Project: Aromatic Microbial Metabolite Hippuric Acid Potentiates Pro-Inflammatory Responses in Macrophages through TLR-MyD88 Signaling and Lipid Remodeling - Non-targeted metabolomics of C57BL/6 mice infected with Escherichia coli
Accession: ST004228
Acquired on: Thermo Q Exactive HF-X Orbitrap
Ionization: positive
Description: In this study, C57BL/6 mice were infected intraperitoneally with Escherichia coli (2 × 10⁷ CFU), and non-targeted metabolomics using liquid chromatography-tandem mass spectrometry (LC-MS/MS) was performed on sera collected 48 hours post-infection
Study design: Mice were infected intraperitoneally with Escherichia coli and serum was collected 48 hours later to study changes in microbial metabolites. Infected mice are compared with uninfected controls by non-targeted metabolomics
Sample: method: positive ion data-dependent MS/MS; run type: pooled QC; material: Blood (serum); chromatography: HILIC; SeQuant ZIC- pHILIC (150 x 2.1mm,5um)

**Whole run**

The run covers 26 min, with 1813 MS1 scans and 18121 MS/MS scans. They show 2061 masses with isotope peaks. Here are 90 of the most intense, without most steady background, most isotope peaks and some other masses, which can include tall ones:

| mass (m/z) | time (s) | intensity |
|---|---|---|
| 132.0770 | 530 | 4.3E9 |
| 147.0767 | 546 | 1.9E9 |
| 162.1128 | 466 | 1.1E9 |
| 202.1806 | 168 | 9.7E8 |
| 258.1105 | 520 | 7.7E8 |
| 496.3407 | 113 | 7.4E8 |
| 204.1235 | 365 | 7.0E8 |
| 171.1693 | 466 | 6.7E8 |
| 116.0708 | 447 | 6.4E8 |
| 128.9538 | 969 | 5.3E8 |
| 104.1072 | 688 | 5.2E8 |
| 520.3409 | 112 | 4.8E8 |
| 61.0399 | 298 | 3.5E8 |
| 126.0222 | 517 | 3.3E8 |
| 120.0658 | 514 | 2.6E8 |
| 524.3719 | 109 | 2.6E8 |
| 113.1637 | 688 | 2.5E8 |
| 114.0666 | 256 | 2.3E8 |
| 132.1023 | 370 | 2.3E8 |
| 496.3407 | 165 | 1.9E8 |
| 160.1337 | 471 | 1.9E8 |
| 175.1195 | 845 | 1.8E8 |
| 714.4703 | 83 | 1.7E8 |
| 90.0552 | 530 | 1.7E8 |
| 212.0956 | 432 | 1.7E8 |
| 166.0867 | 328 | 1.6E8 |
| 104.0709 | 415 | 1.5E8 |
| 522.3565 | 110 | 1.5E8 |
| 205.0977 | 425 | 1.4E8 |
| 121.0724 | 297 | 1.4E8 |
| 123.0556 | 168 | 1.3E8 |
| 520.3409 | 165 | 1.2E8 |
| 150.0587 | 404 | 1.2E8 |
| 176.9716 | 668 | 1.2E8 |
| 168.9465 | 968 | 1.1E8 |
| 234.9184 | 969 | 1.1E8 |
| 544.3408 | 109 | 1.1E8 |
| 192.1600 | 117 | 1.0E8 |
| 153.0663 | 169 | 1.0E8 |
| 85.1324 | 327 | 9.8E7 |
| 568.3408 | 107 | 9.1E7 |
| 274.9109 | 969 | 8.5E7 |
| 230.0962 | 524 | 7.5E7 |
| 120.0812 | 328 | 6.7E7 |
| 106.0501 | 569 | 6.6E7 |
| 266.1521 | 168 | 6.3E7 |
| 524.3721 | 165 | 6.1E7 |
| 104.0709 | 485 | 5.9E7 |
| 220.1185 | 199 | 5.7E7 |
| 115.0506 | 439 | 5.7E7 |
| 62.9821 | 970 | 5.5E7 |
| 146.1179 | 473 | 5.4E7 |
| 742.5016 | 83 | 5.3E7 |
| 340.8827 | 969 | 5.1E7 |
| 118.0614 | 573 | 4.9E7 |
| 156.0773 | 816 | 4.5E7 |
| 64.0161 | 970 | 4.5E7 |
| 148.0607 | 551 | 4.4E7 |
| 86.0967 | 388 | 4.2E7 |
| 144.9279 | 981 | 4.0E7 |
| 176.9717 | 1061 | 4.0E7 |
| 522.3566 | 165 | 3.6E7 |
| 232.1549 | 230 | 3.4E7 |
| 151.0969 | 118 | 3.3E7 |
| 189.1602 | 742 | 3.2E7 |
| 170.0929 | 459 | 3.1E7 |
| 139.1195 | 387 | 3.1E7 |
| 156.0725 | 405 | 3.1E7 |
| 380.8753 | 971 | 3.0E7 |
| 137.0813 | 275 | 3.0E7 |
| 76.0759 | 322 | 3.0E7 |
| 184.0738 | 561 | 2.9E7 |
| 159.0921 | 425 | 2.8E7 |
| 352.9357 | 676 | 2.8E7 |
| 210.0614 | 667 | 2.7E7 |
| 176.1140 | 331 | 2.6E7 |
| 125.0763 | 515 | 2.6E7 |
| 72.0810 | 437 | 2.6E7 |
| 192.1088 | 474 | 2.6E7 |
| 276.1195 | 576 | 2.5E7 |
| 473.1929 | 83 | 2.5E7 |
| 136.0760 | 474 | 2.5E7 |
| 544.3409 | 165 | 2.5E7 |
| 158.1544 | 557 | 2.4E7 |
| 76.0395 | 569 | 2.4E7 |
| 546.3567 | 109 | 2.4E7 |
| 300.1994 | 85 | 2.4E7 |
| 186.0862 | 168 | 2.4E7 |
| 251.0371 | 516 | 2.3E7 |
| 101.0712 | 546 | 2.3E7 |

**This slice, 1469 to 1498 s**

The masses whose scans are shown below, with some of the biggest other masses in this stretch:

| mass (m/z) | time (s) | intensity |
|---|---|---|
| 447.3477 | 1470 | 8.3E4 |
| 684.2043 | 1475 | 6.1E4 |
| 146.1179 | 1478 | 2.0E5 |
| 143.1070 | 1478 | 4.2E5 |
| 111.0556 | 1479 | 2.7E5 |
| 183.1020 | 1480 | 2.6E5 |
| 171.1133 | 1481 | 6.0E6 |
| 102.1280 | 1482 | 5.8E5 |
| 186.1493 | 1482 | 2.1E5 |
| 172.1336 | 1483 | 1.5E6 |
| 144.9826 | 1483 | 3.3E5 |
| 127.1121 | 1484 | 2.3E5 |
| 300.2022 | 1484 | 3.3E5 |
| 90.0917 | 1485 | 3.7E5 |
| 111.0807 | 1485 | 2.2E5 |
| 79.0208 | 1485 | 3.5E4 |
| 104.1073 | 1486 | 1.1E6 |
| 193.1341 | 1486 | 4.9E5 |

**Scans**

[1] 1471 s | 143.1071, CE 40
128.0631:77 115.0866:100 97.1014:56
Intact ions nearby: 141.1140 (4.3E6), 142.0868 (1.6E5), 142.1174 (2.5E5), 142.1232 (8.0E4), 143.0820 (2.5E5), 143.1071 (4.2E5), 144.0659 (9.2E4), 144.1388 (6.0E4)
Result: Ion formula C8H15O2+; adduct and structure open.

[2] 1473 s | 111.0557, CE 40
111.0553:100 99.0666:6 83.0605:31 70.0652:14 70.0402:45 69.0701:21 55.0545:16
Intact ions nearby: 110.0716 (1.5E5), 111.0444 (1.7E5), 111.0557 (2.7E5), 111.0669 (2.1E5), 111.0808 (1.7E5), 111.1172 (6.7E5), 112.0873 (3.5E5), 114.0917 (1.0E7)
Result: Likely formula C5H6N2O ([M+H]+, ion C5H7N2O+). The spectrum may be mixed.

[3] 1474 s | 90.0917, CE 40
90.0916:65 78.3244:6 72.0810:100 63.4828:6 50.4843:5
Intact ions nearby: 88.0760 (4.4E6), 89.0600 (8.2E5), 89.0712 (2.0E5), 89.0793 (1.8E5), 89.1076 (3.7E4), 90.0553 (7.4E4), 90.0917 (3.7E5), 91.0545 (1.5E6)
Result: Likely Dimethylethanolamine, CN(C)CCO (C4H11NO, [M+H]+). (p = 0.72). Likely class: Organonitrogen compounds. This scan alone may not settle the call.
Assigned peaks:
  72.0810 C4H10N+ (loss of H2O)
  90.0916 precursor
Candidates for C4H11NO [M+H]+, with the chance of each:
  Dimethylethanolamine, CN(C)CCO: 72%
  not listed: 28%

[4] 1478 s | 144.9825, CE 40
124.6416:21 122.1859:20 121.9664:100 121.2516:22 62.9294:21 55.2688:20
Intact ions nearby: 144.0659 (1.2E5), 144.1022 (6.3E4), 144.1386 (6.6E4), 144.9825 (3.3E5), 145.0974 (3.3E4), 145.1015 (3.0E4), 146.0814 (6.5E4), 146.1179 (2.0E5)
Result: Reads as inorganic or metal-containing ion. (p = 0.80)

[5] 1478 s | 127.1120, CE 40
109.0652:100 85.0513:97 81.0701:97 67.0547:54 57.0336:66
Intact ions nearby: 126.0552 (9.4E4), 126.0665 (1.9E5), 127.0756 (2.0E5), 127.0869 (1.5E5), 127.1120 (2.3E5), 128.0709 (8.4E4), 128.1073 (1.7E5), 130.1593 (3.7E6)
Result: Likely formula C8H14O ([M+H]+, ion C8H15O+). (p = 0.77) The spectrum may be mixed.
Assigned peaks:
  57.0336 C3H5O+ (loss of C5H10)
  67.0547 C5H7+ (loss of C3H8O)
  81.0701 C6H9+ (loss of C2H6O)
Candidates for C8H14O [M+H]+, with the chance of each:
  Oct-1-en-3-one, C=CC(=O)CCCCC: 37%
  1-Cyclohexylethanone, CC(=O)C1CCCCC1: 12%
  9-oxabicyclo[4.2.1]nonane, C1CCC2CCC(C1)O2: 7%
  not listed: 44%

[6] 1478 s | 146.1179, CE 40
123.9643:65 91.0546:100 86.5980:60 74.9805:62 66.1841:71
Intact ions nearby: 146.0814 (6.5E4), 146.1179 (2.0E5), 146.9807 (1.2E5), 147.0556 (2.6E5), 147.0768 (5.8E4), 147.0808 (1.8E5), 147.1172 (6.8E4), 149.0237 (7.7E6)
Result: Ion formula C7H16NO2+; adduct and structure open. Some main peaks are unassigned, so the spectrum may be mixed.

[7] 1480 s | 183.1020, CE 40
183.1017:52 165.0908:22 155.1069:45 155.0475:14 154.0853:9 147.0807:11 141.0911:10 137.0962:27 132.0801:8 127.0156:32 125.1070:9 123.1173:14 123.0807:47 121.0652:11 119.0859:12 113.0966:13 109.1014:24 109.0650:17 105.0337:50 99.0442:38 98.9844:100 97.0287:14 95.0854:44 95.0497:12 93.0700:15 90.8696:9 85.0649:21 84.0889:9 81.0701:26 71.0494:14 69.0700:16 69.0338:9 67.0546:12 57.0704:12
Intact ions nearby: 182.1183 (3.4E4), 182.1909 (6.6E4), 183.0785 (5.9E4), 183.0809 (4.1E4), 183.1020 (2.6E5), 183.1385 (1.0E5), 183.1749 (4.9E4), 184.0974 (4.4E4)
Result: Ion formula C10H15O3+; adduct and structure open. (p = 1.00) The spectrum may be mixed.
Assigned peaks:
  57.0704 C4H9+
  67.0546 C5H7+
  69.0338 C4H5O+
  69.0700 C5H9+
  71.0494 C4H7O+
  81.0701 C6H9+
  85.0649 C5H9O+ (loss of C5H6O2)
  93.0700 C7H9+ (loss of C3H6O3)
  95.0497 C6H7O+ (loss of C4H8O2)
  95.0854 C7H11+ (loss of C3H4O3)
  97.0287 C5H5O2+ (loss of C5H10O)
  99.0442 C5H7O2+ (loss of C5H8O)
  105.0337 C7H5O+
  109.0650 C7H9O+ (loss of C3H6O2)
  109.1014 C8H13+ (loss of C2H2O3)
  113.0966 C7H13O+ (loss of C3H2O2)
  119.0859 C9H11+ (loss of CH2O2 + H2O)
  121.0652 C8H9O+ (loss of C2H6O2)
  123.0807 C8H11O+ (loss of C2H4O2)
  137.0962 C9H13O+ (loss of CH2O2)
  141.0911 C8H13O2+ (loss of C2H2O)
  147.0807 C10H11O+ (loss of 2 H2O)
  155.1069 C9H15O2+ (loss of CO)
  165.0908 C10H13O2+ (loss of H2O)
  183.1017 precursor

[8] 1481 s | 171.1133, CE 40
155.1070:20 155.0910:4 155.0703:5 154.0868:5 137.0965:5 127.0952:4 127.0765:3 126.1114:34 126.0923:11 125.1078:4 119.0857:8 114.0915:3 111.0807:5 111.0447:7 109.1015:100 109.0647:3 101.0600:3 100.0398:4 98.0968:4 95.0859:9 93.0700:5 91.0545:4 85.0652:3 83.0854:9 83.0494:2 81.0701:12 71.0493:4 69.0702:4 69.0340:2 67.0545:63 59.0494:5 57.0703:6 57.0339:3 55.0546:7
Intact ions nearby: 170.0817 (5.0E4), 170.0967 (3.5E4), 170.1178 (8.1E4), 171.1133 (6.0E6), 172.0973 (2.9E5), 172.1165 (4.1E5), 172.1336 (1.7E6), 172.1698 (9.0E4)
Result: Ion formula C8H15N2O2+; adduct and structure open.

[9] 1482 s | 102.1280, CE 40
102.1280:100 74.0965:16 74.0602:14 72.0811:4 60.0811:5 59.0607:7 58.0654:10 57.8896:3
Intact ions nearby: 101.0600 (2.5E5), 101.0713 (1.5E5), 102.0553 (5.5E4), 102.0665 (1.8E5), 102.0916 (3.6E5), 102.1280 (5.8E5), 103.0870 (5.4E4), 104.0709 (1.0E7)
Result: Likely formula C6H15N ([M+H]+, ion C6H16N+). (p = 0.93). Likely class: Organonitrogen compounds.
Assigned peaks:
  58.0654 C3H8N+ (loss of C3H8)
  60.0811 C3H10N+ (loss of C3H6)
  72.0811 C4H10N+ (loss of C2H6)
  74.0965 C4H12N+ (loss of C2H4)
  102.1280 precursor
Candidates for C6H15N [M+H]+, with the chance of each:
  Triethylamine, CCN(CC)CC: 39%
  hexylamine, CCCCCCN: 5%
  not listed: 56%

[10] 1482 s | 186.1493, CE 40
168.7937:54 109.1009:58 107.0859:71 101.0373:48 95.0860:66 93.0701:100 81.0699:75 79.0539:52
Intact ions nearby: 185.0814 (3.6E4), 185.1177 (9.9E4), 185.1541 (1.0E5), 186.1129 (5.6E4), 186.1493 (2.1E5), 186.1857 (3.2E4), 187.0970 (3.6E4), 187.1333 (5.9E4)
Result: Ion formula C10H20NO2+; adduct and structure open. (p = 1.00).
Assigned peaks:
  79.0539 C6H7+
  81.0699 C6H9+
  93.0701 C7H9+
  95.0860 C7H11+ (loss of C3H9NO2)
  107.0859 C8H11+
  109.1009 C8H13+ (loss of C2H7NO2)

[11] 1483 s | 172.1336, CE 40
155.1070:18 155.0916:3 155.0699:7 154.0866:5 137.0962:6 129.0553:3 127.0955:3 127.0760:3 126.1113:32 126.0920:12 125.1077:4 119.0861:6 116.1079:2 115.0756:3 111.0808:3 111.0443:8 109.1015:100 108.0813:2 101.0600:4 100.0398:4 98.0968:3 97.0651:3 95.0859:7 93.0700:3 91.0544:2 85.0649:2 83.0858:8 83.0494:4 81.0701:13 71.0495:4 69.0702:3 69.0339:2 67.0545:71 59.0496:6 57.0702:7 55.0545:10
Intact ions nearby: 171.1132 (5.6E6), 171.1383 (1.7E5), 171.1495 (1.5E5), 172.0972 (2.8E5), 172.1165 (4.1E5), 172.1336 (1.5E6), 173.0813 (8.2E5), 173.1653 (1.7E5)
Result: Ion formula C9H18NO2+; adduct and structure open. (p = 1.00).
Assigned peaks:
  55.0545 C4H7+
  57.0702 C4H9+
  59.0496 C3H7O+
  67.0545 C5H7+
  71.0495 C4H7O+
  81.0701 C6H9+ (loss of C3H9NO2)
  83.0494 C5H7O+ (loss of C4H11NO)
  83.0858 C6H11+ (loss of C3H7NO2)
  95.0859 C7H11+ (loss of C2H7NO2)
  101.0600 C5H9O2+ (loss of C4H9N)
  109.1015 C8H13+ (loss of CH5NO2)
  119.0861 C9H11+ (loss of 2 H2O + NH3)
  137.0962 C9H13O+ (loss of H2O + NH3)
  155.1070 C9H15O2+ (loss of NH3)

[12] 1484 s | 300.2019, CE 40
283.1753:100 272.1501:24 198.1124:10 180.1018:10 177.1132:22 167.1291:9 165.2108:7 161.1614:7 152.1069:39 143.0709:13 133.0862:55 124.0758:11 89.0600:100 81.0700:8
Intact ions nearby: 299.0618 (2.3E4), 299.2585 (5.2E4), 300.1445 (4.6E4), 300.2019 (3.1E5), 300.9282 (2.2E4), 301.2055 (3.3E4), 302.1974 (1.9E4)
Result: Ion formula C12H30NO7+; adduct and structure open. (p = 0.99). Likely class: Organooxygen compounds.
Assigned peaks:
  81.0700 C6H9+
  89.0600 C4H9O2+
  133.0862 C6H13O3+
  143.0709 C7H11O3+
  152.1069 C9H14NO+
  198.1124 C10H16NO3+
  283.1753 C12H27O7+ (loss of NH3)

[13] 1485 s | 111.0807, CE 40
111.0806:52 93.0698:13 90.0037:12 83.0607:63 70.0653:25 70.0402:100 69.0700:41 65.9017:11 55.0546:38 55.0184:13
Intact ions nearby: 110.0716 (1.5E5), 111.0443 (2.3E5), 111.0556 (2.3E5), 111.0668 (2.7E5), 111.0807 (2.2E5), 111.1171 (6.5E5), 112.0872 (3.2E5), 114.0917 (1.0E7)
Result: Mass differences fit C2H2O to 69.0700. Low-mass fragments fit 93.0698 C7H9+, 83.0607 C4H7N2+, 70.0653 C4H8N+, 70.0402 C2H4N3+, 69.0700 C5H9+, 55.0546 C4H7+, 55.0184 C3H3O+. The spectrum may be mixed.

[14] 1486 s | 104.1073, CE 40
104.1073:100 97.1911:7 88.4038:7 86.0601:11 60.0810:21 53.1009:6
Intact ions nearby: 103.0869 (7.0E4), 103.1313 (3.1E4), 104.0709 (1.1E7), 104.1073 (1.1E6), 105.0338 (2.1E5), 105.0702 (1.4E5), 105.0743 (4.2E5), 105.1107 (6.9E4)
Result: Likely Choline, C[N+](C)(C)CCO or a close isomer (C5H14NO, [M]+). The spectrum may be mixed.

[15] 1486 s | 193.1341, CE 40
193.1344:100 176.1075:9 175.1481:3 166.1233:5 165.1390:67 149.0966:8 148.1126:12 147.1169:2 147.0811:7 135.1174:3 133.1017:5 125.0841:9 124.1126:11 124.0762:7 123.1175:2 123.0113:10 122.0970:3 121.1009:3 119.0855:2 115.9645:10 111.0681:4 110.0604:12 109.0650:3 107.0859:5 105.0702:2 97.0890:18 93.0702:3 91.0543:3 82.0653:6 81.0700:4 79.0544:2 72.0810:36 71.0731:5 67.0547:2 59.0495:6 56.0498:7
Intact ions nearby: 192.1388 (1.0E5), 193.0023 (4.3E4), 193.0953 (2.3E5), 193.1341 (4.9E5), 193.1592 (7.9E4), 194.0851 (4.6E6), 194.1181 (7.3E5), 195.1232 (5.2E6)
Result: Ion formula C11H17N2O+; adduct and structure open. (p = 0.94).
Assigned peaks:
  56.0498 C3H6N+
  59.0495 C3H7O+
  72.0810 C4H10N+
  81.0700 C6H9+
  82.0653 C5H8N+
  91.0543 C7H7+
  93.0702 C7H9+
  107.0859 C8H11+ (loss of C3H6N2O)
  110.0604 C6H8NO+ (loss of C5H9N)
  121.1009 C9H13+ (loss of C2H4N2O)
  122.0970 C8H12N+ (loss of C3H5NO)
  124.0762 C7H10NO+ (loss of C4H7N)
  124.1126 C8H14N+ (loss of C3H3NO)
  133.1017 C10H13+ (loss of CH4N2O)
  135.1174 C10H15+ (loss of CH2N2O)
  147.0811 C10H11O+ (loss of CH6N2)
  148.1126 C10H14N+ (loss of CH3NO)
  149.0966 C10H13O+ (loss of CH4N2)
  165.1390 C10H17N2+ (loss of CO)
  166.1233 C10H16NO+ (loss of HCN)
  176.1075 C11H14NO+ (loss of NH3)
  193.1344 precursor

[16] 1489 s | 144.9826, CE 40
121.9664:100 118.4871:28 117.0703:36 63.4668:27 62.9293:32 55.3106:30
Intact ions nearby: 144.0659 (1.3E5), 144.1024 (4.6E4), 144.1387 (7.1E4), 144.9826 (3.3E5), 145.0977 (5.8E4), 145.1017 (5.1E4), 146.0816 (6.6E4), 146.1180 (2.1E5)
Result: Reads as inorganic or metal-containing ion. This scan alone may not settle the call. (p = 0.78)

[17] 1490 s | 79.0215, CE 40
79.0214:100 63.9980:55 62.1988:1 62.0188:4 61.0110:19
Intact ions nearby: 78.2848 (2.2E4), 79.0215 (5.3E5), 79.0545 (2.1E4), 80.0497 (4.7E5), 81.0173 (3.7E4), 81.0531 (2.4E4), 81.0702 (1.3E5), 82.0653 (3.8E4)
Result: Likely Dimethyl sulfoxide, C[S+](C)[O-] or a close isomer (C2H6OS, [M+H]+). (p = 0.87).
Assigned peaks:
  61.0110 C2H5S+ (loss of H2O)
  79.0214 precursor
Candidates for C2H6OS [M+H]+, with the chance of each:
  Dimethyl sulfoxide, C[S+](C)[O-]: 45%
  not listed: 55%

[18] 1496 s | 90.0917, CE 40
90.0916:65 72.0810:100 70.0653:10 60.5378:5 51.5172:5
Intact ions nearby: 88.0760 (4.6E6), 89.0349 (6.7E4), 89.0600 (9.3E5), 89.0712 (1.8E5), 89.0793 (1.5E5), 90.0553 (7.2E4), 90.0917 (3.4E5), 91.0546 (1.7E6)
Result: [M+H]+ of C4H11NO; a weak lead is Dimethylethanolamine, CN(C)CCO or something close to it. (p = 0.52). Likely class: Organonitrogen compounds.
Assigned peaks:
  72.0810 C4H10N+ (loss of H2O)
  90.0916 precursor
Candidates for C4H11NO [M+H]+, with the chance of each:
  Dimethylethanolamine, CN(C)CCO: 45%
  not listed: 55%

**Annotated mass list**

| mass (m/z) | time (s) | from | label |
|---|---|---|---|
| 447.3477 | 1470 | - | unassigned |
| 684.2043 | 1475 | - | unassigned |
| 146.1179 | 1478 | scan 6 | probably C7H16NO2+ (the spectrum may be mixed) |
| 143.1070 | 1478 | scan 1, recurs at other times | probably C8H15O2+ (perhaps background, or a peak's tail) |
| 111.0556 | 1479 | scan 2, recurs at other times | probably C5H6N2O [M+H]+ (the spectrum may be mixed) (perhaps background, or a peak's tail) |
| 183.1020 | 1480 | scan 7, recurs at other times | C10H15O3+ (the spectrum may be mixed) (perhaps background, or a peak's tail) |
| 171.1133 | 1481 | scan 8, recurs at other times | probably C8H15N2O2+ (perhaps background, or a peak's tail) |
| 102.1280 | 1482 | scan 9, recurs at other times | probably C6H15N [M+H]+ (perhaps background, or a peak's tail) |
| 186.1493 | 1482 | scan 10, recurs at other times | C10H20NO2+ (perhaps background, or a peak's tail) |
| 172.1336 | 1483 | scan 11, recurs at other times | C9H18NO2+ (perhaps background, or a peak's tail) |
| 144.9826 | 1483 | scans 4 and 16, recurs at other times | probably an inorganic or metal-containing ion (perhaps background, or a peak's tail) |
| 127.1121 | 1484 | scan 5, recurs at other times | probably C8H14O [M+H]+ (the spectrum may be mixed) (perhaps background, or a peak's tail) |
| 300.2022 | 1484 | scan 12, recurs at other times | C12H30NO7+ (perhaps background, or a peak's tail) |
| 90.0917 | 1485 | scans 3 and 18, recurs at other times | likely Dimethylethanolamine, C4H11NO [M+H]+ (perhaps background, or a peak's tail) |
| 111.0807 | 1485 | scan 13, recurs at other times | unassigned (perhaps background, or a peak's tail) |
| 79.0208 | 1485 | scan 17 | likely Dimethyl sulfoxide or an isomer, C2H6OS [M+H]+, usually a lab contaminant |
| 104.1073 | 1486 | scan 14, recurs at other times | likely Choline or an isomer, C5H14NO [M]+ (the spectrum may be mixed) (perhaps background, or a peak's tail) |
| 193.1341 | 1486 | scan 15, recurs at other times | C11H17N2O+ (perhaps background, or a peak's tail) |